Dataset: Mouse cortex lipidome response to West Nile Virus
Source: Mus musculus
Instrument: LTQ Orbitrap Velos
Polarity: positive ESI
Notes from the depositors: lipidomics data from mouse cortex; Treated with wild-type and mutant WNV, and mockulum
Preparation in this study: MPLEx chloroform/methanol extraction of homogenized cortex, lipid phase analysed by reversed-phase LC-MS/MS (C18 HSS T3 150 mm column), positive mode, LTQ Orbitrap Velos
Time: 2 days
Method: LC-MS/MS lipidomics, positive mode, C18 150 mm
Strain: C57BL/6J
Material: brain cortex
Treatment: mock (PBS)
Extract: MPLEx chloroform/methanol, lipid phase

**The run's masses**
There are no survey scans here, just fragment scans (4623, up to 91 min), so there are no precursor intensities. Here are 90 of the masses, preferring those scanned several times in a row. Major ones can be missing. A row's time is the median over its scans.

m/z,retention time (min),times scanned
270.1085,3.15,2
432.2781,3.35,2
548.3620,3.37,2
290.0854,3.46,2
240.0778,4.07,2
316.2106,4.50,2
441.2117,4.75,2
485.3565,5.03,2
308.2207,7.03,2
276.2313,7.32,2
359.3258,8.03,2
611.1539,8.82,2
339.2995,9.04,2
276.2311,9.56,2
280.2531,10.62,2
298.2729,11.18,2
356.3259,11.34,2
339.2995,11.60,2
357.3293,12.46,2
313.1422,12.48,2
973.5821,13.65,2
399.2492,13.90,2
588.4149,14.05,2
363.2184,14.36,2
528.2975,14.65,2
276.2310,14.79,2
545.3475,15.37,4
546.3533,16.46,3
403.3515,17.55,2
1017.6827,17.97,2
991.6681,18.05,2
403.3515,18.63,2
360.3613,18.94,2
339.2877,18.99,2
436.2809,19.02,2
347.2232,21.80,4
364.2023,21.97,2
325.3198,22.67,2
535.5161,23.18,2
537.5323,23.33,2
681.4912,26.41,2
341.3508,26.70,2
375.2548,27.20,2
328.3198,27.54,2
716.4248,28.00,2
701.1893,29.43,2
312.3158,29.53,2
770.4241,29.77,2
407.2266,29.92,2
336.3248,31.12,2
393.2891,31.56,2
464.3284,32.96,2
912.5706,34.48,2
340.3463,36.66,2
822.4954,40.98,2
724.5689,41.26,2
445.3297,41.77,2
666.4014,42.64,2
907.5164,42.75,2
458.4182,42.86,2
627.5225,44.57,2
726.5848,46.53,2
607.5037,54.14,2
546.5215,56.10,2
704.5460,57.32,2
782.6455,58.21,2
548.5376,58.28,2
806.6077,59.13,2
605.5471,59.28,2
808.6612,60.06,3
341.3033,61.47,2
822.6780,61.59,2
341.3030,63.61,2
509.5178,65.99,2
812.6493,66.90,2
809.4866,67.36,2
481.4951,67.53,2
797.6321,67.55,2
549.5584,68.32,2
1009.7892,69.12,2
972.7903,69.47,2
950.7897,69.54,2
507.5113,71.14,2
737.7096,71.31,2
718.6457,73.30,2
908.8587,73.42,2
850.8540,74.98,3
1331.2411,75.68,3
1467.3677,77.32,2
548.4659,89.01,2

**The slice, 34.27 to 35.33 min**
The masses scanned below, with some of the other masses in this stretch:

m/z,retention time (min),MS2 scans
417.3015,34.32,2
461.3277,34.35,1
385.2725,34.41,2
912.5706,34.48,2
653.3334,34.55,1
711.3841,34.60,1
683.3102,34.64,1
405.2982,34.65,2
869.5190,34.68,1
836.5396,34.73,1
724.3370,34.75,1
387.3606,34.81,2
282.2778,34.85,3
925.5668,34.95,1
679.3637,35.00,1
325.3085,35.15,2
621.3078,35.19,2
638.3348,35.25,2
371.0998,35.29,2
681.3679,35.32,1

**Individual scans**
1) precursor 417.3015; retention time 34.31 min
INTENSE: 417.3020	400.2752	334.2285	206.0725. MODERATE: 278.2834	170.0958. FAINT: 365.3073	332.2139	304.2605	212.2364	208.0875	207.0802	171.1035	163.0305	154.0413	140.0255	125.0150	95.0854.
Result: Neutral losses: NH3 to 400.2752. Small ions: 170.0958 C12H12N+. Formula candidates: C26H42ClN2+ 0.47.

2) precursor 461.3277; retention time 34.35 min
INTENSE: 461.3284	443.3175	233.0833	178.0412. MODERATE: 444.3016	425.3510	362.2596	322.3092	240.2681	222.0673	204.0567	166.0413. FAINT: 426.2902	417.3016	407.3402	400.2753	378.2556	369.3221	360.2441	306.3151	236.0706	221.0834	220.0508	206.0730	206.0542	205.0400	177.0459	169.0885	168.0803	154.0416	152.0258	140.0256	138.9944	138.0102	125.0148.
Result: Neutral losses: NH3 to 444.3016, H2O to 443.3175. Formula candidates: C28H46ClN2O+ 0.35.

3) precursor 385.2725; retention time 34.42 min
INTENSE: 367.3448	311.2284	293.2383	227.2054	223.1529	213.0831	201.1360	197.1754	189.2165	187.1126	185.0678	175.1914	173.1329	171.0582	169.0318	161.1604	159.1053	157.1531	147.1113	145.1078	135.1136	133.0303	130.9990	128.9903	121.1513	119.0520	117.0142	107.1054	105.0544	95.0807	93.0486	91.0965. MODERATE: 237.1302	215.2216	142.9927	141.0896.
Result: The ion is C25H37O3+. A better scan would help confirm this. Much of the strong signal is not assigned to this ion.

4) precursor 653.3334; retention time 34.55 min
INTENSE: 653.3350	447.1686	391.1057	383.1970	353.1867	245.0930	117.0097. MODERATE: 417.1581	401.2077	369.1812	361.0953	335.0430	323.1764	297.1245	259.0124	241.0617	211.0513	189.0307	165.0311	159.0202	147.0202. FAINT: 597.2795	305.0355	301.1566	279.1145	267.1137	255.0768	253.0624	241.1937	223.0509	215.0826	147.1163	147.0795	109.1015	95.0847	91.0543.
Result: Best ion formula, uncertain: C34H55O8P2+.
Peaks:
m/z 653.3350 precursor
m/z 447.1686 C20H33O7P2+
m/z 417.1581 C19H31O6P2+
m/z 391.1057 C16H25O7P2+
m/z 383.1970 C20H32O5P+
m/z 369.1812 C19H30O5P+
m/z 361.0953 C15H23O6P2+
m/z 353.1867 C19H30O4P+
m/z 335.0430 C12H17O7P2+
m/z 323.1764 C18H28O3P+
m/z 297.1245 C15H22O4P+
m/z 259.0124 C6H13O7P2+
m/z 245.0930 C11H18O4P+
m/z 241.0617 C11H14O4P+
m/z 211.0513 C10H12O3P+
m/z 189.0307 C7H10O4P+
m/z 165.0311 C5H10O4P+
m/z 159.0202 C6H8O3P+
m/z 147.0202 C5H8O3P+

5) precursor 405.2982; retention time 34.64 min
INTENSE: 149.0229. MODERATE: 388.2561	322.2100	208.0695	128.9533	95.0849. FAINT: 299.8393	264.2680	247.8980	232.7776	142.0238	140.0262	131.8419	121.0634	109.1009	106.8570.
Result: Best ion formula, uncertain: C25H41O4+.
Peaks:
m/z 149.0229 C8H5O3+
m/z 109.1009 C8H13+
m/z 95.0849 C7H11+

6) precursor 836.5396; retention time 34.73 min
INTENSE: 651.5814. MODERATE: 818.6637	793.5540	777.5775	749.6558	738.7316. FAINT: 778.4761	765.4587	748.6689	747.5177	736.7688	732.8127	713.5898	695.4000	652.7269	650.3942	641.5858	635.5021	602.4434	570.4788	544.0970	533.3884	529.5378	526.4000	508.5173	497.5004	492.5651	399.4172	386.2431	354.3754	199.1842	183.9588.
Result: Best ion formula, uncertain: C46H79NO10P+. A better scan would help confirm this.

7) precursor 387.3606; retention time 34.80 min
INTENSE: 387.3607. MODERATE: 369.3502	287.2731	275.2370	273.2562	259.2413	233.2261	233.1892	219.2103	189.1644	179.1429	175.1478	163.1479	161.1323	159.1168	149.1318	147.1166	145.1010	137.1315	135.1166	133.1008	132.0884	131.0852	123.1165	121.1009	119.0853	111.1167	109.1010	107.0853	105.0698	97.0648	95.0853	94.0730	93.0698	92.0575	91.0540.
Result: Ion C27H47O+, likely [M+H]+ of C27H46O; structure open. Likely class: Steroids and steroid derivatives.
Peaks:
m/z 387.3607 precursor
m/z 369.3502 C27H45+
m/z 287.2731 C21H35+
m/z 275.2370 C19H31O+
m/z 273.2562 C20H33+
m/z 259.2413 C19H31+
m/z 233.2261 C17H29+
m/z 233.1892 C16H25O+
m/z 219.2103 C16H27+
m/z 179.1429 C12H19O+
m/z 175.1478 C13H19+
m/z 163.1479 C12H19+
m/z 161.1323 C12H17+
m/z 159.1168 C12H15+
m/z 149.1318 C11H17+
m/z 147.1166 C11H15+
m/z 145.1010 C11H13+
m/z 137.1315 C10H17+
m/z 135.1166 C10H15+
m/z 133.1008 C10H13+
m/z 131.0852 C10H11+
m/z 123.1165 C9H15+
m/z 121.1009 C9H13+
m/z 119.0853 C9H11+
m/z 111.1167 C8H15+
m/z 109.1010 C8H13+
m/z 107.0853 C8H11+
m/z 105.0698 C8H9+
m/z 97.0648 C6H9O+
m/z 95.0853 C7H11+
m/z 93.0698 C7H9+
m/z 91.0540 C7H7+
Structure candidates for C27H46O [M+H]+, most likely first:
CC(C)CCCC(C)C1CCC2C3CCC4CC(O)CCC4(C)C3=CCC12C (11%)
something else (89%)

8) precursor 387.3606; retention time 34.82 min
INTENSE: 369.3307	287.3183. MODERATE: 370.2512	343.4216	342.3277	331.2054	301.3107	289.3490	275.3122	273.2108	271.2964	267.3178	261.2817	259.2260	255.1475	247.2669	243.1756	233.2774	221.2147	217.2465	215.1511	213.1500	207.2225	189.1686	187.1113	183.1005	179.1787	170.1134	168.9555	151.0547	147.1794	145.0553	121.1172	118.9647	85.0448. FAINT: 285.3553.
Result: The ion is C27H47O+. A better scan would help confirm this. Much of the strong signal is not assigned to this ion.

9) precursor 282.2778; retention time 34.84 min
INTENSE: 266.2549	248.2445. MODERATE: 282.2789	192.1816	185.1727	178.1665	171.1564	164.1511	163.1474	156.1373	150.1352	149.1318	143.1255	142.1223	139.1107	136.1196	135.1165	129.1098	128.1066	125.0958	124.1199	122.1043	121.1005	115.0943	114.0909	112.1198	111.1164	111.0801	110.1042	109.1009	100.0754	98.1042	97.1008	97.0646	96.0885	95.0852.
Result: The ion is C18H36NO+. Much of the strong signal is not assigned to this ion.

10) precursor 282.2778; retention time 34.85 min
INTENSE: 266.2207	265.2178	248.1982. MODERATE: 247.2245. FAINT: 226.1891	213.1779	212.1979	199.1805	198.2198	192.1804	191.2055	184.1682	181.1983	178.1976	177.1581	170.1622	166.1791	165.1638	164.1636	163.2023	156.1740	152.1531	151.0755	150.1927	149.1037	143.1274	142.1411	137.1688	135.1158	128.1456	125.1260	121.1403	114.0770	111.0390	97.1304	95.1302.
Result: Best ion formula, uncertain: C18H36NO+. Much of the strong signal is not assigned to this ion.

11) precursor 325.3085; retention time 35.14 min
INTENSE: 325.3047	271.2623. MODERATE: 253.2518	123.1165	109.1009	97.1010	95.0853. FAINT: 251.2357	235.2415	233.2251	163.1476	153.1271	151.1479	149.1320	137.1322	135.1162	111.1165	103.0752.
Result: The ion is C21H41O2+.
Peaks:
m/z 271.2623 C17H35O2+
m/z 253.2518 C17H33O+
m/z 123.1165 C9H15+
m/z 111.1165 C8H15+
m/z 109.1009 C8H13+
m/z 97.1010 C7H13+
m/z 95.0853 C7H11+
Structure candidates, most likely first:
cyclobutyl heptadecanoate, CCCCCCCCCCCCCCCCC(=O)OC1CCC1 as [M+H]+ (18%)
CCCCCCCCCCCCCCCCC(=O)OC(C)C(C)O as [M+H-H2O]+ (3%)
something else (79%)

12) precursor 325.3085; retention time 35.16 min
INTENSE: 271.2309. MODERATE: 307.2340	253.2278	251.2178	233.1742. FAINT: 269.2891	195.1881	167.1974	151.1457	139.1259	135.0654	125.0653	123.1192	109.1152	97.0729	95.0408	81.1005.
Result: The ion is C21H41O2+. A better scan would help confirm this.

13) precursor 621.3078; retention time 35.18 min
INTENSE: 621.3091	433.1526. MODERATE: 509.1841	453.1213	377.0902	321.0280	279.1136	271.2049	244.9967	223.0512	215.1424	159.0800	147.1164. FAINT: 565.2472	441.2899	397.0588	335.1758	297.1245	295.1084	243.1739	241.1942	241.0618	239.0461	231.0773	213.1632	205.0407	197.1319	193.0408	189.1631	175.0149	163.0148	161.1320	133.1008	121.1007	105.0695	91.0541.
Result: Best ion formula, uncertain: C33H51O7P2+.
Peaks:
m/z 621.3091 precursor
m/z 509.1841 C25H35O7P2+
m/z 453.1213 C21H27O7P2+
m/z 433.1526 C19H31O7P2+
m/z 397.0588 C17H19O7P2+
m/z 377.0902 C15H23O7P2+
m/z 335.1758 C19H28O3P+
m/z 321.0280 C11H15O7P2+
m/z 297.1245 C15H22O4P+
m/z 295.1084 C15H20O4P+
m/z 279.1136 C15H20O3P+
m/z 271.2049 C19H27O+
m/z 244.9967 C5H11O7P2+
m/z 243.1739 C17H23O+
m/z 241.0618 C11H14O4P+
m/z 239.0461 C11H12O4P+
m/z 223.0512 C11H12O3P+
m/z 215.1424 C15H19O+
m/z 213.1632 C16H21+
m/z 189.1631 C14H21+
m/z 161.1320 C12H17+
m/z 159.0800 C11H11O+
m/z 147.1164 C11H15+

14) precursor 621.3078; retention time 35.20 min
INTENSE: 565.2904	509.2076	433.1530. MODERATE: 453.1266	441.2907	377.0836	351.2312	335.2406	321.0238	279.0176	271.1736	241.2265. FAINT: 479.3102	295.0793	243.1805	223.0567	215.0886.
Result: The ion is C33H51O7P2+. A better scan would help confirm this.

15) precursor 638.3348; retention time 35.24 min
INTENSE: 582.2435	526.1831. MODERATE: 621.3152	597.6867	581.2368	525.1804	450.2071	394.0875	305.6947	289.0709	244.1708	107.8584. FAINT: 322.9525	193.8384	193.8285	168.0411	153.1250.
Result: Best ion formula, uncertain: C33H54NO7P2+. Another ion of the same compound would help confirm this. Much of the strong signal is not assigned to this ion.

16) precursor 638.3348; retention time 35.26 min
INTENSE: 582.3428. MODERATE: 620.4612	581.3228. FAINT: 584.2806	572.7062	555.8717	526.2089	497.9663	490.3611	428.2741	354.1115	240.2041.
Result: Best ion formula, uncertain: C33H54NO7P2+. Another ion of the same compound would help confirm this.

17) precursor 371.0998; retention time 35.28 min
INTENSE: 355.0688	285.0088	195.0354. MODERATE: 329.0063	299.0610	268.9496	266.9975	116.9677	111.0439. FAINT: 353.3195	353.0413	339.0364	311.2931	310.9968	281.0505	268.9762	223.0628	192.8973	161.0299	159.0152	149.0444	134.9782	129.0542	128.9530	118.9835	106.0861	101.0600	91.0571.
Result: Reads as siloxane background ion.

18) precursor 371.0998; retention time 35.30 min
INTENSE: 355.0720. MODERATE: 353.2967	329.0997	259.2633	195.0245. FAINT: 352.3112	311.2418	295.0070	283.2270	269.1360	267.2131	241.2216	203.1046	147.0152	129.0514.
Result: Reads as siloxane background ion. A better scan would help confirm this.

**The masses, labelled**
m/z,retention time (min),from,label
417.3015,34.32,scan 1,no label
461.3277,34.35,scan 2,no label
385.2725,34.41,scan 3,probably C25H37O3+ (the spectrum may be mixed)
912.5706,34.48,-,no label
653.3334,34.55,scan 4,tentatively C34H55O8P2+
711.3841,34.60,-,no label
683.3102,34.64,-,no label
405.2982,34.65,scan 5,tentatively C25H41O4+
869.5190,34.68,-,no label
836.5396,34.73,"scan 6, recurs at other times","tentatively C46H79NO10P+ (perhaps background, or a peak's tail)"
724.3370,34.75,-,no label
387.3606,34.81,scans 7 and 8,probably C27H46O [M+H]+
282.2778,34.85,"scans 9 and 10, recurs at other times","probably C18H36NO+ (the spectrum may be mixed) (perhaps background, or a peak's tail)"
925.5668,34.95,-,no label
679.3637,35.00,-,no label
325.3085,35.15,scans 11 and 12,C21H41O2+
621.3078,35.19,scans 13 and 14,tentatively C33H51O7P2+
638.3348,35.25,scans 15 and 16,tentatively C33H54NO7P2+ (the spectrum may be mixed)
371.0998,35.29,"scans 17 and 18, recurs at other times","probably a siloxane background ion (perhaps background, or a peak's tail)"
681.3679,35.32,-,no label